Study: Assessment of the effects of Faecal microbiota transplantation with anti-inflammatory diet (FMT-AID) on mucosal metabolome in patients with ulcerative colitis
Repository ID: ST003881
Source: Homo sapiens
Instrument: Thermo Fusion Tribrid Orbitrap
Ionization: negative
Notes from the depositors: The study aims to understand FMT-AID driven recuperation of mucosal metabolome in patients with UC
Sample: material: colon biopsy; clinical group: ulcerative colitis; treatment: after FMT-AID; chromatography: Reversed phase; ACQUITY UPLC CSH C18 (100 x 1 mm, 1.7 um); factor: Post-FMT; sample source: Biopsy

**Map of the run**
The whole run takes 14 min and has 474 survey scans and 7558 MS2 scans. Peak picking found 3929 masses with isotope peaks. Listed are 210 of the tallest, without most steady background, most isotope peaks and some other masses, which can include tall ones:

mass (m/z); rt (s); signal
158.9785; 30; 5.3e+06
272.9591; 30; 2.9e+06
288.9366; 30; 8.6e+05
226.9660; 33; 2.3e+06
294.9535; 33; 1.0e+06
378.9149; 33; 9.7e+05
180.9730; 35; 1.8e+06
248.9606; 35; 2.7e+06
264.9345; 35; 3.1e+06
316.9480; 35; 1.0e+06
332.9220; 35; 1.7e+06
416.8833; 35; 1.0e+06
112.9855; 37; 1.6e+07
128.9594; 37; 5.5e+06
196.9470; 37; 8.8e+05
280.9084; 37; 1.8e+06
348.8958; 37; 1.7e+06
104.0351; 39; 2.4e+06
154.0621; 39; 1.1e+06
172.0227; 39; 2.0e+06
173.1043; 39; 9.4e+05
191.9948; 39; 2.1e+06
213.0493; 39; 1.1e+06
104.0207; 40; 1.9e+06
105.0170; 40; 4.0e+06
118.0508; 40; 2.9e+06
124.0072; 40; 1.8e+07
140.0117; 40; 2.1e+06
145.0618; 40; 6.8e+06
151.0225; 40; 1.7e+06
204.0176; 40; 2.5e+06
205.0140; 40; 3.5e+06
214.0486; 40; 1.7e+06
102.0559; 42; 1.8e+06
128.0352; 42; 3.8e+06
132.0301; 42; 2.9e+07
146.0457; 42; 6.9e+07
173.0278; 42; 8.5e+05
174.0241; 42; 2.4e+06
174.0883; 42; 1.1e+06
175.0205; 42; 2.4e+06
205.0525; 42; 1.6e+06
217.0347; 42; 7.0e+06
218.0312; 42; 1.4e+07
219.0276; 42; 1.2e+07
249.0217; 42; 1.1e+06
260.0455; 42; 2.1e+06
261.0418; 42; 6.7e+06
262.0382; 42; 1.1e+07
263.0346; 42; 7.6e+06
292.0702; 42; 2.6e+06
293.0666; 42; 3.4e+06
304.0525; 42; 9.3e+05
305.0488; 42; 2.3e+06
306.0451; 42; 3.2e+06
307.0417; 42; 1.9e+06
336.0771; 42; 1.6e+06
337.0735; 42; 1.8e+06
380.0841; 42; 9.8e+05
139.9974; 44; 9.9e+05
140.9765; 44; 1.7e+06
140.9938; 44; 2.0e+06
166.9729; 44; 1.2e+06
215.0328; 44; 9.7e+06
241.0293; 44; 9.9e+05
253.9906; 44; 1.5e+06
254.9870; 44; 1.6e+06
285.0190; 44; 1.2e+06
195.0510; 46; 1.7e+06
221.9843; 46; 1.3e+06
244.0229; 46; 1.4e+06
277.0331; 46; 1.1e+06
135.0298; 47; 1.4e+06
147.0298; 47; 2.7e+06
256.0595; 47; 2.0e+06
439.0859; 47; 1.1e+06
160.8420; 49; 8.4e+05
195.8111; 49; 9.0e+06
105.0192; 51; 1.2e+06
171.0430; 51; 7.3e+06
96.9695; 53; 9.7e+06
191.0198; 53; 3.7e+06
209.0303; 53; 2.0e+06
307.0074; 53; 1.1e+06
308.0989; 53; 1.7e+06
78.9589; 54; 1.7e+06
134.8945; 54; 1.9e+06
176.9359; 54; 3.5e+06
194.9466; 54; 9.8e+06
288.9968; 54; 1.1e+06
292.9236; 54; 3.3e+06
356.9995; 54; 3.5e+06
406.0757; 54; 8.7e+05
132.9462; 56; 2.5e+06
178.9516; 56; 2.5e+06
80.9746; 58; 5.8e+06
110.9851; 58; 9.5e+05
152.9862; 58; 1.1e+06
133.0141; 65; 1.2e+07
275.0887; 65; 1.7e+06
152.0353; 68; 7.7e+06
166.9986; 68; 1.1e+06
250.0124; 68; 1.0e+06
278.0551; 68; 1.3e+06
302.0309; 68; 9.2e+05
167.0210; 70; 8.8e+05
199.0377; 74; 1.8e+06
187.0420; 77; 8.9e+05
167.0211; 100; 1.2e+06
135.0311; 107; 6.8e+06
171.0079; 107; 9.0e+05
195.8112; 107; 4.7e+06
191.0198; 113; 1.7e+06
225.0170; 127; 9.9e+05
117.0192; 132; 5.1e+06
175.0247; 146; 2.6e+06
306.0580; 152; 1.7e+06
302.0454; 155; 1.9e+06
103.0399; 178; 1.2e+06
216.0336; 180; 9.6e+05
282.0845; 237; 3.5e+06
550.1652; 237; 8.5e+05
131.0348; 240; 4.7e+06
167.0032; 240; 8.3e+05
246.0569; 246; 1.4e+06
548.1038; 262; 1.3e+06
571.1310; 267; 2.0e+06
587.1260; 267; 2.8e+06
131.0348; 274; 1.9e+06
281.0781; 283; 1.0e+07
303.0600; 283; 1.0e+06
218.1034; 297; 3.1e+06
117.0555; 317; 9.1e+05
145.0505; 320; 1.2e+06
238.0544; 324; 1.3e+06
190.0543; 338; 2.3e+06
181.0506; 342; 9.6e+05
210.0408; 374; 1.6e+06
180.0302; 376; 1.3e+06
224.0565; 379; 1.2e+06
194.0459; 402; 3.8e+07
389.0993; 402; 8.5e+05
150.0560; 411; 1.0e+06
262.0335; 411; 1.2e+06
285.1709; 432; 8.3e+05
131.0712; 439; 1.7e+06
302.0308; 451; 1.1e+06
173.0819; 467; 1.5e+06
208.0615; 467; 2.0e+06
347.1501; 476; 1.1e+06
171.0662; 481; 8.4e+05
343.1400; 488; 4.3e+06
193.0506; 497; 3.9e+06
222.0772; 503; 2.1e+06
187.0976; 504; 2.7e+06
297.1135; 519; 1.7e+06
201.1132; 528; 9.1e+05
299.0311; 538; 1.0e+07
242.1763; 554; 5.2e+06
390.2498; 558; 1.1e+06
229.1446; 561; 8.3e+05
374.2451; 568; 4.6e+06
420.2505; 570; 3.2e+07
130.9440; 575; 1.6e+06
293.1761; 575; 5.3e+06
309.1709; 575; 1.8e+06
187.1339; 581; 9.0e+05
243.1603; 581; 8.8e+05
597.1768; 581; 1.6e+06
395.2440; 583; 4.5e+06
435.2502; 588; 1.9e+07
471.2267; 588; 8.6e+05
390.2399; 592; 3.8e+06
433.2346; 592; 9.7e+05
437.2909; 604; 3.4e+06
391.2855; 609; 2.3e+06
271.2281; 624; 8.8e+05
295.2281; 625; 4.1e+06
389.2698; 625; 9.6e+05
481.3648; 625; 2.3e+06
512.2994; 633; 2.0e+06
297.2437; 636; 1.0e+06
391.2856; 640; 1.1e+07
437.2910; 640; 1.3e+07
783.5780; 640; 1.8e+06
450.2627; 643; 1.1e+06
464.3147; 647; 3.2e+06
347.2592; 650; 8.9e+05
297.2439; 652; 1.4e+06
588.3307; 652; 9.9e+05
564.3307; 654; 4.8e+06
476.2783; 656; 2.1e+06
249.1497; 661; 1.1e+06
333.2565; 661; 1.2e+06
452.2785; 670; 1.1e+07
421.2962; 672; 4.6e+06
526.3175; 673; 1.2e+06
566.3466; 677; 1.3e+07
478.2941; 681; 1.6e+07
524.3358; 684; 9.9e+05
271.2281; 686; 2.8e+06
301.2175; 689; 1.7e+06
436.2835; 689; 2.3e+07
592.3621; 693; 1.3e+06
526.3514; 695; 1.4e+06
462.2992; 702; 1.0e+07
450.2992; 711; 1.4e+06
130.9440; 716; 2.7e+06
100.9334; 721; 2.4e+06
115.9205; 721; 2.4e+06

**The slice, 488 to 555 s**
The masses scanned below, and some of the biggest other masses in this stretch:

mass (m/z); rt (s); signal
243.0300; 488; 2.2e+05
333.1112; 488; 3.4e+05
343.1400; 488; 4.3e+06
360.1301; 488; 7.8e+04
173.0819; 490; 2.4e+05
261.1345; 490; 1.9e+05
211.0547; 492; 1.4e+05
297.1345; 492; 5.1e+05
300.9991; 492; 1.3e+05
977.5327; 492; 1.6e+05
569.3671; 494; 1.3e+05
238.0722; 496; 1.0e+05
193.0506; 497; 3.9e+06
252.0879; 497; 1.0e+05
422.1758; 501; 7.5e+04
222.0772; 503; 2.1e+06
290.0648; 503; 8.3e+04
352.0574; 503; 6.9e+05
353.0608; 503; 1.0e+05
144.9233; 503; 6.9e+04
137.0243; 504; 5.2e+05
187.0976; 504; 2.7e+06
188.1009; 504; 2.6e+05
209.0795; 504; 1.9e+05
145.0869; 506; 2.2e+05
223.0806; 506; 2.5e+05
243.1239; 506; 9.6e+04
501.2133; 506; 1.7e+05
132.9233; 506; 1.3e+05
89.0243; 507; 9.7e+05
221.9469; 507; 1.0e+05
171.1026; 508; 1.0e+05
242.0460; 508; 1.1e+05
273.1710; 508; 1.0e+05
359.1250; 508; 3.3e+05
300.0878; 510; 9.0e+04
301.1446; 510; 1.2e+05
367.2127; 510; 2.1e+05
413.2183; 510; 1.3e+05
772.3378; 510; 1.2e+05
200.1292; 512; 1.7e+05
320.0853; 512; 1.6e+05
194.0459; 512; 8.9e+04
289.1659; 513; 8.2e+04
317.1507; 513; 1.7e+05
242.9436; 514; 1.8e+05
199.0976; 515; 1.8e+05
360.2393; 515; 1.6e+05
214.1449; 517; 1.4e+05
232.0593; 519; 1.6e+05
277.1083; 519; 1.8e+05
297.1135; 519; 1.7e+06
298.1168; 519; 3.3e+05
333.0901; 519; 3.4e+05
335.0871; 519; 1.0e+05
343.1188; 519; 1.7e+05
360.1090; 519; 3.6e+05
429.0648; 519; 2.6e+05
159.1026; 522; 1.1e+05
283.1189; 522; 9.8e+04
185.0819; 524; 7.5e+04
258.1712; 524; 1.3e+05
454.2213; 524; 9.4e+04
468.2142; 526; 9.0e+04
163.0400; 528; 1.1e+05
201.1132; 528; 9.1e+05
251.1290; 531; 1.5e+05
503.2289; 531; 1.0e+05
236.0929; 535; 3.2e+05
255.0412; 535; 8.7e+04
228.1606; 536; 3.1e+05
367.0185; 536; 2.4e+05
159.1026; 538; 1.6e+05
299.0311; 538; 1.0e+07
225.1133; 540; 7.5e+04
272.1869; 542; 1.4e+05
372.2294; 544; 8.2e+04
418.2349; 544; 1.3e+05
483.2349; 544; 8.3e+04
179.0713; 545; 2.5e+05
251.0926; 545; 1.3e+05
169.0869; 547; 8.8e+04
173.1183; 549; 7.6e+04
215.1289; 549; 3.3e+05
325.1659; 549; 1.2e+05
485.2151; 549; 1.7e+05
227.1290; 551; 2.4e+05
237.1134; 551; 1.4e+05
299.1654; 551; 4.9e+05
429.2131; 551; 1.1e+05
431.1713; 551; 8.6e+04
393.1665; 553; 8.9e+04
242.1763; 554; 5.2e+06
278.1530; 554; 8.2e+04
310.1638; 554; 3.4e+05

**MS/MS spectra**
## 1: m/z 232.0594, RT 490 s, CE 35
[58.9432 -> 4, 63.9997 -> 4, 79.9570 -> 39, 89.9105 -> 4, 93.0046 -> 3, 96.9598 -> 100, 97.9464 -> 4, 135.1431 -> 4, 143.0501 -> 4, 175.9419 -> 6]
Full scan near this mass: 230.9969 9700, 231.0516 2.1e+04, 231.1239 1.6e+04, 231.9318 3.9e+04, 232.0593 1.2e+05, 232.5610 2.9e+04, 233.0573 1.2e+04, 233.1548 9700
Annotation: Reads as inorganic or metal-containing ion. (p = 0.80)

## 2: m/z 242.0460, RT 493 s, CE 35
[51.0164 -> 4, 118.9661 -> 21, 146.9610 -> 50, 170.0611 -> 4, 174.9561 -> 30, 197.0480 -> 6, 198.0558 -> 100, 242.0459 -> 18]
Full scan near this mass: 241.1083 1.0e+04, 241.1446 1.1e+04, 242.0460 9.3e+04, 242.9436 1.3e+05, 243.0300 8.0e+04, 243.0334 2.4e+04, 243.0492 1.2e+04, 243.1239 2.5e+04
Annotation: Composition C13H8NO4-; not identified further.

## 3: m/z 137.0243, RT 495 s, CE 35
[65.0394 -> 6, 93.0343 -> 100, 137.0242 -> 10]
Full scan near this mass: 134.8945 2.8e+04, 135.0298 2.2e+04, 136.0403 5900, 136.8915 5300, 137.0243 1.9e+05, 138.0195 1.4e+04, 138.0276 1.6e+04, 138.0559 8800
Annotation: C7H5O3-; most likely C7H6O3 as [M-H]-. No structure assigned. (p = 0.74).
Peaks: 137.0242: C7H5O3- (precursor) | 93.0343: C6H5O- | 65.0394: C5H5-
Possible structures for C7H6O3 [M-H]- (probability): 0.08 Salicylic acid, O=C(O)c1ccccc1O | 0.07 7-oxabicyclo[4.1.0]hepta-2,4-diene-2-carboxylic acid, O=C(O)C1=CC=CC2OC12 | 0.06 4-Hydroxybenzoic acid, O=C(O)c1ccc(O)cc1 | 0.05 3-hydroxybenzoic acid, O=C(O)c1cccc(O)c1 | 0.74 something else

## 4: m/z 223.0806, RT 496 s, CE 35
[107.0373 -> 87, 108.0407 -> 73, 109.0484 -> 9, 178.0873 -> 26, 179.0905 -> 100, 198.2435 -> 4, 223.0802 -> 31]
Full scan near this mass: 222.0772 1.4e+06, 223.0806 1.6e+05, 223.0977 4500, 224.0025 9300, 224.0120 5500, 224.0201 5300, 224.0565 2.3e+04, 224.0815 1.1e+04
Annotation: Composition C11H12NO4-; not identified further. The selected precursor is its M+1 isotope peak.

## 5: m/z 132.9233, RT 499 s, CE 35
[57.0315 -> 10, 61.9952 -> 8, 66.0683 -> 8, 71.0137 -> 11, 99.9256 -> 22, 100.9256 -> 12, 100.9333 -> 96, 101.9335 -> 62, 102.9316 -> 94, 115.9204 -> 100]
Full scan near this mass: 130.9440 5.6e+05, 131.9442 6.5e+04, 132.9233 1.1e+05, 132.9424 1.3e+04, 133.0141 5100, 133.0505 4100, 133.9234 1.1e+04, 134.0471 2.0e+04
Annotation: Reads as inorganic or metal-containing ion. (p = 0.80)

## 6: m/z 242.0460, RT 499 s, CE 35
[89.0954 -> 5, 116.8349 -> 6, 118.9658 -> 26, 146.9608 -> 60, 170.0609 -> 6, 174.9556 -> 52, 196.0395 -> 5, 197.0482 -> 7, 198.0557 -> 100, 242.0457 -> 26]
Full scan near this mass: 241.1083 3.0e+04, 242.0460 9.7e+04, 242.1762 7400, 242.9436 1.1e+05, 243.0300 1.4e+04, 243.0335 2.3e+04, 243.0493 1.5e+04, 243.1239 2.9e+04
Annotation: Composition C13H8NO4-; not identified further. Much of the strong signal is not assigned to this ion.

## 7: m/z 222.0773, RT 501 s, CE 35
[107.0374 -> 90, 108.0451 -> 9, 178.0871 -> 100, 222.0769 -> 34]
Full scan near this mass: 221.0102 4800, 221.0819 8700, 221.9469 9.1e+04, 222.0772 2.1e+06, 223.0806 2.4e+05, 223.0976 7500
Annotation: Composition C11H12NO4-; not identified further. (p = 1.00). Likely class: Benzene and substituted derivatives.
Peaks: 222.0769: C11H12NO4- (precursor) | 178.0871: C10H12NO2- | 108.0451: C6H6NO- | 107.0374: C6H5NO-•

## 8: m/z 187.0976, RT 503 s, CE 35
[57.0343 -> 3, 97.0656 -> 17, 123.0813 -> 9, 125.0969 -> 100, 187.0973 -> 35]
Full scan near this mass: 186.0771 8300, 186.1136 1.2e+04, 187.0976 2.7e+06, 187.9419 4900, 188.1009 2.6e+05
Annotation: Azelaic acid, C9H16O4, [M-H]-, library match (level 2). SMILES O=C(O)CCCCCCCC(=O)O Shorthand FA 9:1;O2.
Peaks: 187.0973: C9H15O4- (precursor) | 125.0969: C8H13O- | 123.0813: C8H11O- | 97.0656: C6H9O- | 57.0343: C3H5O-

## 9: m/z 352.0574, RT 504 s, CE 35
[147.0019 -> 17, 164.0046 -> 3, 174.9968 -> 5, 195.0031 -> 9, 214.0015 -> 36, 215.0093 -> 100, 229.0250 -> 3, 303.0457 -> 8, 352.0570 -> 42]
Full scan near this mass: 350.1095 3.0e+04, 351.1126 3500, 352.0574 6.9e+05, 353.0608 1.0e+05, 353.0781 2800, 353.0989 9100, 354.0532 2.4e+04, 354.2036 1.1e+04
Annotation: C15H13F2N3O3S, seen as [M-H]-. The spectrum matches 4'-O-Demethyl pantoprazole sulfide, c1(CSc2nc3ccc(OC(F)F)cc3[nH]2)[nH]ccc(=O)c1OC (MSI level 2).
Peaks: 352.0570: C15H12F2N3O3S- (precursor) | 215.0093: C8H5F2N2OS- | 214.0015: C8H4F2N2OS-• | 195.0031: C8H4FN2OS-

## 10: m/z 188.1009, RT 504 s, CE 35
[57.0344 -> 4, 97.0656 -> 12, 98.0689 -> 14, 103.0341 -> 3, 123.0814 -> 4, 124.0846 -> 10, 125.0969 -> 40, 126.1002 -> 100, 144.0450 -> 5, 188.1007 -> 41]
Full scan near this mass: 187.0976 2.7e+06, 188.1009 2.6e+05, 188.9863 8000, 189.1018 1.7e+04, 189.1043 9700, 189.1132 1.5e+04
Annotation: Composition C9H15O4-; not identified further. The selected precursor is its M+1 isotope peak.

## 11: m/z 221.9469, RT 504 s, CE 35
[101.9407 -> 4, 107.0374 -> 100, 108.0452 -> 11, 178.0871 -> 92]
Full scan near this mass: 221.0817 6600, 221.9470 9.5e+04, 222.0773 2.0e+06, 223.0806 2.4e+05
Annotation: Reads as inorganic or metal-containing ion. A better scan would help confirm this. (p = 0.78) The spectrum may be mixed.

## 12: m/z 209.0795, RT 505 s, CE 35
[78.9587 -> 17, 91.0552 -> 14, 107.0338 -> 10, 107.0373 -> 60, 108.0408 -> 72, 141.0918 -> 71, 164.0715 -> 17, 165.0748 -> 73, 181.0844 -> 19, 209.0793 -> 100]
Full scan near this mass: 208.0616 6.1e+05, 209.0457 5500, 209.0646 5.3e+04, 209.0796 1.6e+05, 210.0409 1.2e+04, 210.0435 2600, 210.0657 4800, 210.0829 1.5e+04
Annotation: Comes out with scan 8, and the two masses fit one molecule, C9H16O4, as [M-H]- there and [M+Na-2H]- here. That would make the ion C9H14NaO4-.

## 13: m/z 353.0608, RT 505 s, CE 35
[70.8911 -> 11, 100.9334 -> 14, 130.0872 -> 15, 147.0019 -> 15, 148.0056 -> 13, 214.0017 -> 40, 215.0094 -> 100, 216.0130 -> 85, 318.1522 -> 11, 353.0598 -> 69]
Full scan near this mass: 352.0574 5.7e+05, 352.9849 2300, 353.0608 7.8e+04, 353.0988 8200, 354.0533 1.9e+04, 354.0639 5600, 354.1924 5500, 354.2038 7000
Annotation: Composition C15H12F2N3O3S-; not identified further. (p = 0.98) Likely class: Benzimidazoles. The selected precursor is its M+1 isotope peak.

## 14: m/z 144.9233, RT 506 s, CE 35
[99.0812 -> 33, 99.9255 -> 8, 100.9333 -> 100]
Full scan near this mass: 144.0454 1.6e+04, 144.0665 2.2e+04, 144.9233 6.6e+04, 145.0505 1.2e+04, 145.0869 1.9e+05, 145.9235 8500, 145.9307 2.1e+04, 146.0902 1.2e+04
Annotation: Reads as inorganic or metal-containing ion. (p = 0.80) The spectrum may be mixed.

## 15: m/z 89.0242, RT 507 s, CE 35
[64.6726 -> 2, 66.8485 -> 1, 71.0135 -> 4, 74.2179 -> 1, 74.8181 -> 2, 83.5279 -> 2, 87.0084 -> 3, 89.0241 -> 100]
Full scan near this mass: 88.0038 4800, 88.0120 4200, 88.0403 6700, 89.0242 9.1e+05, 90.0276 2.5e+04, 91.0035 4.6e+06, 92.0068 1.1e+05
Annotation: C3H5O3-; most likely C3H6O3 as [M-H]-. No structure assigned.

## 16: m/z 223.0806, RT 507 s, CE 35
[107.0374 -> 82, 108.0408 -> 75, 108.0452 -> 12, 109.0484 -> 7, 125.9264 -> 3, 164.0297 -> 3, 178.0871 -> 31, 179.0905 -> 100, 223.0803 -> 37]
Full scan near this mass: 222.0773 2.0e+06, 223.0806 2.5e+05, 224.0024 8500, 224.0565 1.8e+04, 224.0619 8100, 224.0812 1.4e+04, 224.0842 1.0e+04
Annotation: Composition C11H12NO4-; not identified further. The selected precursor is its M+1 isotope peak.

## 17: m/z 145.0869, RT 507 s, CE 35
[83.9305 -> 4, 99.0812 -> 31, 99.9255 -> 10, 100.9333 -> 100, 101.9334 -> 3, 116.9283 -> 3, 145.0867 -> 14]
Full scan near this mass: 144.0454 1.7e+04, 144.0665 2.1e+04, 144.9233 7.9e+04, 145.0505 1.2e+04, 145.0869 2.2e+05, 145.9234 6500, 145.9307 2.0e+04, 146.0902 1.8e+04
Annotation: Mass differences fit CH2O2 to 99.0812.

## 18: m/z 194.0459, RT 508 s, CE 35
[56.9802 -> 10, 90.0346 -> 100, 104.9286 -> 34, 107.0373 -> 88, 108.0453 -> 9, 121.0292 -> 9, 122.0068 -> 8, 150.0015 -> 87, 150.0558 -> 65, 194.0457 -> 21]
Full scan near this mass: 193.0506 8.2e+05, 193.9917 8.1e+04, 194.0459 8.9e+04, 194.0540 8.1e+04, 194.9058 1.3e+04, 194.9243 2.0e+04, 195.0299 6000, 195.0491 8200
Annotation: Tentatively N-Acetyl Mesalazine, CC(=O)Nc1ccc(O)c(C(=O)O)c1 or a related isomer (C9H9NO4, [M-H]-). A better scan would help confirm this. (p = 0.51) The spectrum may be mixed.
Peaks: 194.0457: C9H8NO4- (precursor) | 150.0558: C8H8NO2- | 121.0292: C7H5O2- | 108.0453: C6H6NO- | 107.0373: C6H5NO-• | 90.0346: C6H4N-
Possible structures for C9H9NO4 [M-H]- (probability): 0.30 N-Acetyl Mesalazine, CC(=O)Nc1ccc(O)c(C(=O)O)c1 | 0.04 4-acetamidosalicylic acid, CC(=O)Nc1ccc(C(=O)O)c(O)c1 | 0.03 3-[2-(hydroxyamino)phenyl]-3-oxopropanoic acid, O=C(O)CC(=O)c1ccccc1NO | 0.63 something else

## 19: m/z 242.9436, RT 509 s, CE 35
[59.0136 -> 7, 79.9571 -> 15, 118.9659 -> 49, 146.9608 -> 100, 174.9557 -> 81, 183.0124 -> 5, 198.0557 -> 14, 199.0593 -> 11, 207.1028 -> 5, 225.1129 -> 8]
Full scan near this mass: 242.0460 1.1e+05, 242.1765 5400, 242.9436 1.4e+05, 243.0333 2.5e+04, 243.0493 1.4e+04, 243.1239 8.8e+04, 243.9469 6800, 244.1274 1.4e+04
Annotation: Reads as inorganic or metal-containing ion. A better scan would help confirm this. (p = 0.78)

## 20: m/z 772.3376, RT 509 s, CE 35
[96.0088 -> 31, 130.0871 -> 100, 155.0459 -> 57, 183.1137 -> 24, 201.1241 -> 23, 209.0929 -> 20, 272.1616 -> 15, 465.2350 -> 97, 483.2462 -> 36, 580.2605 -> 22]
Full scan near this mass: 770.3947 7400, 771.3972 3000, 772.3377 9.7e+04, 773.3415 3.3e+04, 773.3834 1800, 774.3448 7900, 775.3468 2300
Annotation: C32H50N7O15-; most likely C32H51N7O15 as [M-H]-. No structure assigned. (p = 0.77).
Peaks: 465.2350: C22H33N4O7- | 209.0929: C10H13N2O3- | 201.1241: C9H17N2O3- | 183.1137: C9H15N2O2- | 155.0459: C6H7N2O3- | 130.0871: C6H12NO2- | 96.0088: C4H2NO2-

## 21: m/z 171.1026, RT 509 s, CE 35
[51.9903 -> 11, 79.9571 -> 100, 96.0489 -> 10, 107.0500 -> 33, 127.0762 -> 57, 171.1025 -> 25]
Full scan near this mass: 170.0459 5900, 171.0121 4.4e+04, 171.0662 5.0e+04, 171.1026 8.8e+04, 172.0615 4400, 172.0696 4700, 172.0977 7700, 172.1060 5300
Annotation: Ion formula probably C9H15O3-. The spectrum may be mixed.

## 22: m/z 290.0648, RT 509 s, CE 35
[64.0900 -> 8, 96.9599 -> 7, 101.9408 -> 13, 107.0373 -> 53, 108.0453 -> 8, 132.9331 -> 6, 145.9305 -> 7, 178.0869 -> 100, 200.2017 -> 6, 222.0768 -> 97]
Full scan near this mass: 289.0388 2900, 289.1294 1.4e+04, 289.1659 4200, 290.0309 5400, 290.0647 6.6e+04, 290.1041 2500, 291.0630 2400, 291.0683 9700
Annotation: C12H13NNaO6-; most likely C11H13NO4 as [M-H+HCOONa]-. No structure assigned. (p = 0.92). Likely class: Benzene and substituted derivatives. This ion alone may not settle the call.
Peaks: 222.0768: C11H12NO4- | 178.0869: C10H12NO2- | 108.0453: C6H6NO- | 107.0373: C6H5NO-•

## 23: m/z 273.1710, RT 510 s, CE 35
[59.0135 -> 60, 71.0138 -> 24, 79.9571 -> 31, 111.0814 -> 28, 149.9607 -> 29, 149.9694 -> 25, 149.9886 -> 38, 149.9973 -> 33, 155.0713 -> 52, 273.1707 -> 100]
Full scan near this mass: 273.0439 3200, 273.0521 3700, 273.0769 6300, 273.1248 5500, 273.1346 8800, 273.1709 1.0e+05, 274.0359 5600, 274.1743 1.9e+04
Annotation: Ion formula probably C14H25O5-.

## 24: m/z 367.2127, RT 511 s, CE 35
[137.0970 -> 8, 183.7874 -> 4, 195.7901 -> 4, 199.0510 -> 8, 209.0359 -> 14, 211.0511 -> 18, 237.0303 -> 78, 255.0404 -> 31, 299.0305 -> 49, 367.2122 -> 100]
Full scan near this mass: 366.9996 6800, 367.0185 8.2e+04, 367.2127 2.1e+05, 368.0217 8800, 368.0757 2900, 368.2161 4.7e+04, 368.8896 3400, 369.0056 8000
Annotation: Ion formula probably C20H31O6-. This ion alone may not settle the call. Much of the strong signal is not assigned to this ion.

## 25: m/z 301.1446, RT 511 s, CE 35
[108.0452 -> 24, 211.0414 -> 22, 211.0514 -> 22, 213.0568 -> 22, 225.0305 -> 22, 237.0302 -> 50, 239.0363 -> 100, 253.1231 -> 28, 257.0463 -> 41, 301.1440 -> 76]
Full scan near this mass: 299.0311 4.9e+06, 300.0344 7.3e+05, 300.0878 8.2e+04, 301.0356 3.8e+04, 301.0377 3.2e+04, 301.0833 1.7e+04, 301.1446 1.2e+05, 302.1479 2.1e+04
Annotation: Ion formula probably C18H21O4-. Much of the strong signal is not assigned to this ion. The spectrum may be mixed.

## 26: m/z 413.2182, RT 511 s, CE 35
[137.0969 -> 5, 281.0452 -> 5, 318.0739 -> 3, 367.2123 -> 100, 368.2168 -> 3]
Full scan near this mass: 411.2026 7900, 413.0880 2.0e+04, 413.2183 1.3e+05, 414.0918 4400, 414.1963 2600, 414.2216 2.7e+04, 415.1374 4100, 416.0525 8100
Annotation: Ion formula probably C21H33O8-. (p = 0.84).
Peaks: 367.2123: C20H31O6- | 137.0969: C9H13O-

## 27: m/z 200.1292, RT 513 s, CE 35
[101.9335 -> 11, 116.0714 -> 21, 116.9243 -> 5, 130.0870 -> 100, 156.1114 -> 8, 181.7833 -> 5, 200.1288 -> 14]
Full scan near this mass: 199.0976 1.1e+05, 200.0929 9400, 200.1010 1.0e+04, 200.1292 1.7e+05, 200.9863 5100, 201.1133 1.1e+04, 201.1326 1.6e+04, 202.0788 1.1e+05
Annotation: C10H18NO3-; most likely C10H19NO3 as [M-H]-. No structure assigned. (p = 0.96). Likely class: Carboxylic acids and derivatives.
Peaks: 200.1288: C10H18NO3- (precursor) | 130.0870: C6H12NO2- | 116.0714: C5H10NO2-
Possible structures for C10H19NO3 [M-H]- (probability): 0.25 C4:0 N-Acyl Leucine, CCCC(=O)NC(CC(C)C)C(=O)O | 0.05 N-butyryl-isoleucine, CCCC(=O)NC(C(=O)O)C(C)CC | 0.70 something else

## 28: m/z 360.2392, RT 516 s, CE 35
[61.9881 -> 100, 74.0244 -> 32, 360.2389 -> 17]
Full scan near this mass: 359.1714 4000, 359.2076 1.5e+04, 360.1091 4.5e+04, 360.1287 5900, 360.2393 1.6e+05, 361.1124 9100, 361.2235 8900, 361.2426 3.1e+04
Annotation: Composition C18H34NO6-; not identified further. (p = 0.97).
Peaks: 360.2389: C18H34NO6- (precursor) | 74.0244: C2H4NO2-

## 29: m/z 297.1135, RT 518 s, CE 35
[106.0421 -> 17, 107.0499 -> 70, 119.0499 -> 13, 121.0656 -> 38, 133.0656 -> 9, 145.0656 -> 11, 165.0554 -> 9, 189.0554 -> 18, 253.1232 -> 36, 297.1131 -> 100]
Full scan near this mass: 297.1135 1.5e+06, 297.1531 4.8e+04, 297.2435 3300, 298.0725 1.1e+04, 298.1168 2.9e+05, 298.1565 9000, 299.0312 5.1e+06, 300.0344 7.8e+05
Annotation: Neutral formula C18H18O4 ([M-H]-); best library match Enterolactone, SMILES O=C1OCC(Cc2cccc(O)c2)C1Cc1cccc(O)c1. Class: Lignans, neolignans and related compounds / Furanoid lignans.
Peaks: 297.1131: C18H17O4- (precursor) | 253.1232: C17H17O2- | 189.0554: C11H9O3- | 165.0554: C9H9O3- | 145.0656: C10H9O- | 133.0656: C9H9O- | 121.0656: C8H9O- | 119.0499: C8H7O- | 107.0499: C7H7O- | 106.0421: C7H6O-•

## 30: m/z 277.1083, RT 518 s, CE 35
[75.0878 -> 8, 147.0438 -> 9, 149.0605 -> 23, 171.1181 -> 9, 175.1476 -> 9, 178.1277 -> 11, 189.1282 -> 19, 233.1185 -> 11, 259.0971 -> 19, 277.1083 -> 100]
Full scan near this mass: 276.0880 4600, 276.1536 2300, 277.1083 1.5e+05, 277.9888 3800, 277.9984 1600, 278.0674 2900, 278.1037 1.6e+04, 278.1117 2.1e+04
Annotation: Composition C15H17O5-; not identified further. (p = 0.99).
Peaks: 277.1083: C15H17O5- (precursor) | 259.0971: C15H15O4- | 233.1185: C14H17O3- | 189.1282: C13H17O- | 171.1181: C13H15- | 149.0605: C9H9O2-
Possible structures for C15H18O5 [M-H]- (probability): 0.10 CC1(C)CC2C=C(C(=O)O)C3CC(=O)OCC(=O)C23C1 | 0.90 something else

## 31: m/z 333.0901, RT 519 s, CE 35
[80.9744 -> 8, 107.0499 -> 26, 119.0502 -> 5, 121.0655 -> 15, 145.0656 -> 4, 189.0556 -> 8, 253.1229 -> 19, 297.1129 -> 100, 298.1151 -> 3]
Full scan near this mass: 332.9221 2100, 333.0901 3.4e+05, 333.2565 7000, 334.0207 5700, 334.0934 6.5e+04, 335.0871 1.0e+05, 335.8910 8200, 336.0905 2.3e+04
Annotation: Elutes with scan 29, and together they fit one molecule, C18H18O4, as [M-H]- there and [M+Cl]- here. [M+Cl]- of C18H18O4; best candidate, uncertain: Enterolactone, O=C1OCC(Cc2cccc(O)c2)C1Cc1cccc(O)c1. (p = 0.70).
Peaks: 297.1129: C18H17O4- | 253.1229: C17H17O2- | 189.0556: C11H9O3- | 145.0656: C10H9O- | 121.0655: C8H9O- | 119.0502: C8H7O- | 107.0499: C7H7O- | 80.9744: CH2ClO2-
Possible structures for C18H18O4 [M+Cl]- (probability): 0.70 Enterolactone, O=C1OCC(Cc2cccc(O)c2)C1Cc1cccc(O)c1 | 0.04 Cc1ccc(O)c(C(=O)CCC(=O)c2cc(C)ccc2O)c1 | 0.03 Hofmeisterin II, Cc1ccc(C(=O)CCC(=O)c2ccc(C)cc2O)c(O)c1 | 0.23 something else

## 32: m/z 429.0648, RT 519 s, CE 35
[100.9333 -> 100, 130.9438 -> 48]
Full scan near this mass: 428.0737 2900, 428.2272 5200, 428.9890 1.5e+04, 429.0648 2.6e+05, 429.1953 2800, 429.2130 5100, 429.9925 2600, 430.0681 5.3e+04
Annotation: Reads as inorganic or metal-containing ion. (p = 0.80)

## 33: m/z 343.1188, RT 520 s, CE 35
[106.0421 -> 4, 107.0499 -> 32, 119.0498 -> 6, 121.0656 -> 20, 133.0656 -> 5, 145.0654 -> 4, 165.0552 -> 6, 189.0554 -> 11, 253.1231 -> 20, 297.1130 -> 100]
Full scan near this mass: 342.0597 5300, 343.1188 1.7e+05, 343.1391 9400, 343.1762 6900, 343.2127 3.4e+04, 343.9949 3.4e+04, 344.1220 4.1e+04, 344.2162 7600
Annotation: Comes out with scan 29, and the two masses fit one molecule, C18H18O4, as [M-H]- there and [M+HCOO]- here. That would make the ion C19H19O6-.
Peaks: 297.1130: C18H17O4- | 253.1231: C17H17O2- | 189.0554: C11H9O3- | 165.0552: C9H9O3- | 145.0654: C10H9O- | 133.0656: C9H9O- | 121.0656: C8H9O- | 119.0498: C8H7O- | 107.0499: C7H7O-

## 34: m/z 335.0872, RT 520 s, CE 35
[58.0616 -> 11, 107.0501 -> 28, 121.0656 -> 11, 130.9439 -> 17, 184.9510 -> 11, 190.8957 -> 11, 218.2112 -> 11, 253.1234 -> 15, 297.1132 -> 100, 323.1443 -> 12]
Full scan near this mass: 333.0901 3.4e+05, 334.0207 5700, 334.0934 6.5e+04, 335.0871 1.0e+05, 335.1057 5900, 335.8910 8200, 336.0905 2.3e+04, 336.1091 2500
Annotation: [M+Cl]- of C18H18O4; best candidate, uncertain: Enterolactone, O=C1OCC(Cc2cccc(O)c2)C1Cc1cccc(O)c1. The selected precursor is its M+2 isotope peak. (p = 0.66)

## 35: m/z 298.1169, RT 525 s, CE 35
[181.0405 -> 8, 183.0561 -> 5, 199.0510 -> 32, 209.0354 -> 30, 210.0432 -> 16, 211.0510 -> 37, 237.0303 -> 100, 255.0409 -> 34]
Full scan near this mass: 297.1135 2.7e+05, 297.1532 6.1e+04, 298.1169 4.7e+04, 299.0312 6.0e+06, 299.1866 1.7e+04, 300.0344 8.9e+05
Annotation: Composition C18H17O4-; not identified further. The selected precursor is its M+1 isotope peak.

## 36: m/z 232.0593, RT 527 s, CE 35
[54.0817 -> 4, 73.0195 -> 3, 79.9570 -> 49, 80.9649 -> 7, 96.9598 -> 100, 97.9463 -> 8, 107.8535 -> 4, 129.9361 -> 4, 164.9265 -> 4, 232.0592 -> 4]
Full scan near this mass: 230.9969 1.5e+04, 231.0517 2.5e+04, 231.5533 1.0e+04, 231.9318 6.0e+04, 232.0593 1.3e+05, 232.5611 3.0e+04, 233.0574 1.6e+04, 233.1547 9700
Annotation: Reads as inorganic or metal-containing ion. (p = 0.80)

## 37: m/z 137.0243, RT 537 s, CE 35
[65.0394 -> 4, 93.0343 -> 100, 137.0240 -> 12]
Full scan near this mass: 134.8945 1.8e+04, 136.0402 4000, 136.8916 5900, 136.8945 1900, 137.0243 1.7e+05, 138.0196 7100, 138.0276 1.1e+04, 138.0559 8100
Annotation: C7H5O3-; most likely C7H6O3 as [M-H]-. No structure assigned. (p = 0.85).
Peaks: 137.0240: C7H5O3- (precursor) | 93.0343: C6H5O-
Possible structures for C7H6O3 [M-H]- (probability): 0.48 Salicylic acid, O=C(O)c1ccccc1O | 0.09 4-Hydroxybenzoic acid, O=C(O)c1ccc(O)cc1 | 0.08 7-oxabicyclo[4.1.0]hepta-2,4-diene-2-carboxylic acid, O=C(O)C1=CC=CC2OC12 | 0.35 something else

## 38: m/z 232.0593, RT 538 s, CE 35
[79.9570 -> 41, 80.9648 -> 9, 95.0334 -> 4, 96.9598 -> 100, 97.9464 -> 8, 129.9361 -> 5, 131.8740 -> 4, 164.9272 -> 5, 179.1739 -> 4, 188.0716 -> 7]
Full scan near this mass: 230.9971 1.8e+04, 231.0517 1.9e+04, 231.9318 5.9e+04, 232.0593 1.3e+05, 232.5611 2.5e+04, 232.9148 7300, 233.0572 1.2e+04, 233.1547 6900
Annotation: Reads as inorganic or metal-containing ion. (p = 0.80)

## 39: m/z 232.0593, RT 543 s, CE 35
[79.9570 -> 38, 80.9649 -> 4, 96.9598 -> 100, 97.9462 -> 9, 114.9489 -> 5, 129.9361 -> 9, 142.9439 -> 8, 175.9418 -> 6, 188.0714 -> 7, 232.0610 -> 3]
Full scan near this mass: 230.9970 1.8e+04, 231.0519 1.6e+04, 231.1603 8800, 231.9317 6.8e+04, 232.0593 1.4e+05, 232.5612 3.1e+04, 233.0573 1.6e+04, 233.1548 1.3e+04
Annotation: Reads as inorganic or metal-containing ion. (p = 0.80)

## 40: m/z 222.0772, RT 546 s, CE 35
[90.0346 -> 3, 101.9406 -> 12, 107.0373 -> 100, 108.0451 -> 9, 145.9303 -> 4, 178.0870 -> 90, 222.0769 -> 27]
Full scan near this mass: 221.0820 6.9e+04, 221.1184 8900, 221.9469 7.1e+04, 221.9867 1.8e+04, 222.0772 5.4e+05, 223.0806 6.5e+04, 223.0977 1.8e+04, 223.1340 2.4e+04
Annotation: This mass peaks at the same time as that of scan 22, and the two masses fit one molecule, C11H13NO4, as [M-H+HCOONa]- there and [M-H]- here. The ion is then C11H12NO4-.
Peaks: 222.0769: C11H12NO4- (precursor) | 178.0870: C10H12NO2- | 108.0451: C6H6NO- | 107.0373: C6H5NO-•
Possible structures for C11H13NO4 [M-H]- (probability): 0.10 5-(butanoylamino)-2-hydroxybenzoic acid, CCCC(=O)Nc1ccc(O)c(C(=O)O)c1 | 0.06 2-hydroxy-5-(2-methylpropanoylamino)benzoic acid, CC(C)C(=O)Nc1ccc(O)c(C(=O)O)c1 | 0.84 something else

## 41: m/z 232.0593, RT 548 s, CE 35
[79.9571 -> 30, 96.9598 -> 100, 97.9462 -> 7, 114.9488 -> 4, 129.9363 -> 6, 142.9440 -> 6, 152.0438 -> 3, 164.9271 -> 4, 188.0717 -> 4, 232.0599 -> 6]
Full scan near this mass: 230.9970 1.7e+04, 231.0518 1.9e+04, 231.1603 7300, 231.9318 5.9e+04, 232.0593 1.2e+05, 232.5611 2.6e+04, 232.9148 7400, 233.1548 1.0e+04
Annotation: Reads as inorganic or metal-containing ion. (p = 0.80)

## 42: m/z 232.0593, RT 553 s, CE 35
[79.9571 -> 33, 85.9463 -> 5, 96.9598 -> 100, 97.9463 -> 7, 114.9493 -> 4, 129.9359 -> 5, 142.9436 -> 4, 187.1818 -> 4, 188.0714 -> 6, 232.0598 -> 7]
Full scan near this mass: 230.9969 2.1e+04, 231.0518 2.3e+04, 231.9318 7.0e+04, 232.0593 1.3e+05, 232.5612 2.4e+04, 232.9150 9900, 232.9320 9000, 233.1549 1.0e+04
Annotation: Reads as inorganic or metal-containing ion. (p = 0.80)

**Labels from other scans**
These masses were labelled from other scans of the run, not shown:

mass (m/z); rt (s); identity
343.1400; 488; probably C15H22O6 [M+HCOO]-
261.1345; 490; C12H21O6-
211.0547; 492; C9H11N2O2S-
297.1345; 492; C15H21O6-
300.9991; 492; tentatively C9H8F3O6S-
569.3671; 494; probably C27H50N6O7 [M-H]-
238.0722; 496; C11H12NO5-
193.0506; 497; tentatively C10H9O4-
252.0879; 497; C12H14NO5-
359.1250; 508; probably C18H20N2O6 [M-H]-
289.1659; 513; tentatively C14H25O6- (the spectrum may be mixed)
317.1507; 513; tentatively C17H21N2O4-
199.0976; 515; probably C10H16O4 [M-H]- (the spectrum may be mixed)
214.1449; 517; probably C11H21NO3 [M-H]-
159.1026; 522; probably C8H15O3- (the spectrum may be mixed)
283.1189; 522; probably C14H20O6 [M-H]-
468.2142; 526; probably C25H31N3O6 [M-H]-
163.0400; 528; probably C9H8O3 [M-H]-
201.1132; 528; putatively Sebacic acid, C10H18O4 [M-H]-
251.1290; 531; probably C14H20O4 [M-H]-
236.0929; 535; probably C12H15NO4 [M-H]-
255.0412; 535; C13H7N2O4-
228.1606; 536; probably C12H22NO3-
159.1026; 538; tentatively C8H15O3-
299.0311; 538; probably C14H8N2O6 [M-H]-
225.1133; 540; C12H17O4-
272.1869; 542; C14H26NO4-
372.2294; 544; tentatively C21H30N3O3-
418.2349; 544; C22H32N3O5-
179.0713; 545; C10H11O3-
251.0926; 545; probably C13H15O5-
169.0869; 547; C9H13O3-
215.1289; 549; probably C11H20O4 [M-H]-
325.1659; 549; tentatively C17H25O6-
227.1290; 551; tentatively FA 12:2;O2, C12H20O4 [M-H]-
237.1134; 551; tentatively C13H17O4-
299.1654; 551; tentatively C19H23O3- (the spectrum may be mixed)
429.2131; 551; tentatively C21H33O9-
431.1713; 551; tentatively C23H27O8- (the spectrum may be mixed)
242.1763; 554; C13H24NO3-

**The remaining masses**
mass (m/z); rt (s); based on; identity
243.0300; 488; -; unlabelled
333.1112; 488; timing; probably [M+Cl]- of the molecule that gives 343.1400 (C15H22O6)
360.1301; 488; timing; probably [M+NO3]- of the molecule that gives 343.1400 (C15H22O6)
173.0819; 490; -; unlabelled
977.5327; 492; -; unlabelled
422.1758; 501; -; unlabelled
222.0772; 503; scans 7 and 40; probably C11H13NO4 [M-H]-
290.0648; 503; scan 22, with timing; probably [M-H+HCOONa]- of the molecule that gives 222.0772 (C11H13NO4)
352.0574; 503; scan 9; putatively 4'-O-Demethyl pantoprazole sulfide, C15H13F2N3O3S [M-H]-
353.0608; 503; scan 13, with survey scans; probably an isotope peak of 352.0574
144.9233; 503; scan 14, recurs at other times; probably an inorganic or metal-containing ion (perhaps background, or a peak's tail)
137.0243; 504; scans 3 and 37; probably C7H6O3 [M-H]-
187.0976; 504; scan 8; putatively Azelaic acid, C9H16O4 [M-H]-
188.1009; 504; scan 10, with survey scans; probably an isotope peak of 187.0976
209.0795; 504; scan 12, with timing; probably [M+Na-2H]- of the molecule that gives 187.0976 (putatively Azelaic acid)
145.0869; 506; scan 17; unlabelled
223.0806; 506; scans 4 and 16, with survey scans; probably an isotope peak of 222.0772
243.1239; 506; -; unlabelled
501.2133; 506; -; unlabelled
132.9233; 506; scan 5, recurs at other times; probably an inorganic or metal-containing ion (perhaps background, or a peak's tail)
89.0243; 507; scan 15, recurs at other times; probably C3H6O3 [M-H]- (perhaps background, or a peak's tail)
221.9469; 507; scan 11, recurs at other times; probably an inorganic or metal-containing ion (perhaps background, or a peak's tail)
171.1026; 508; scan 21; tentatively C9H15O3- (the spectrum may be mixed)
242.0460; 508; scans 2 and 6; probably C13H8NO4-
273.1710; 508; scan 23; tentatively C14H25O5-
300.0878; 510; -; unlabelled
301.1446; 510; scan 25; tentatively C18H21O4- (the spectrum may be mixed)
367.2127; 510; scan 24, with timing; C20H31O6-, probably an in-source fragment of the molecule that gives 413.2183 (tentatively C21H33O8-)
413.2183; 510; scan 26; tentatively C21H33O8-
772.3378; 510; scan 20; probably C32H51N7O15 [M-H]-
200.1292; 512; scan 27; probably C10H19NO3 [M-H]-
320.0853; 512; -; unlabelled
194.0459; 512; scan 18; tentatively N-Acetyl Mesalazine or an isomer, C9H9NO4 [M-H]- (the spectrum may be mixed)
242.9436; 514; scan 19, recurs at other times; probably an inorganic or metal-containing ion (perhaps background, or a peak's tail)
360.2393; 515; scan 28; C18H34NO6-
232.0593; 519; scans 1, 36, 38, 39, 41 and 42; probably an inorganic or metal-containing ion
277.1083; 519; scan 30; C15H17O5-
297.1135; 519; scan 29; putatively Enterolactone, C18H18O4 [M-H]-
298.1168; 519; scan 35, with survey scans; probably an isotope peak of 297.1135
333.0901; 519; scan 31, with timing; probably [M+Cl]- of the molecule that gives 297.1135 (putatively Enterolactone)
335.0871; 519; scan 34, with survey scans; probably an isotope peak of 333.0901
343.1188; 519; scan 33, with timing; probably [M+HCOO]- of the molecule that gives 297.1135 (putatively Enterolactone)
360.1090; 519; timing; probably [M+NO3]- of the molecule that gives 297.1135 (putatively Enterolactone)
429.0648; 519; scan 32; probably an inorganic or metal-containing ion
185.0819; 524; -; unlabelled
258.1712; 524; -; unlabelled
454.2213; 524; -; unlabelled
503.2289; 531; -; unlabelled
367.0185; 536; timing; probably [M-H+HCOONa]- of the molecule that gives 299.0311 (C14H8N2O6)
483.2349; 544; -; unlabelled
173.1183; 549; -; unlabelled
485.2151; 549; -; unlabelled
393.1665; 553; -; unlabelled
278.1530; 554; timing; probably [M+Cl]- of the molecule that gives 242.1763 (C13H25NO3)
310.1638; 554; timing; probably [M-H+HCOONa]- of the molecule that gives 242.1763 (C13H25NO3)

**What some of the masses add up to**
- At 488 s, 3 masses probably come from one molecule, C15H22O6: 343.1400 [M+HCOO]-, 333.1112 [M+Cl]- and 360.1301 [M+NO3]-.
- At 503 s, 2 masses probably come from one molecule, C11H13NO4: 222.0772 [M-H]- and 290.0648 [M-H+HCOONa]-.
- At 504 s, 2 masses probably come from one molecule, putatively Azelaic acid (C9H16O4): 187.0976 [M-H]- and 209.0795 [M+Na-2H]-.
- At 519 s, 4 masses probably come from one molecule, putatively Enterolactone (C18H18O4): 297.1135 [M-H]-, 343.1188 [M+HCOO]-, 333.0901 [M+Cl]- and 360.1090 [M+NO3]-.
- At 538 s, 2 masses probably come from one molecule, C14H8N2O6: 299.0311 [M-H]- and 367.0185 [M-H+HCOONa]-.
- At 554 s, 3 masses probably come from one molecule, C13H25NO3: 242.1763 [M-H]-, 278.1530 [M+Cl]- and 310.1638 [M-H+HCOONa]-.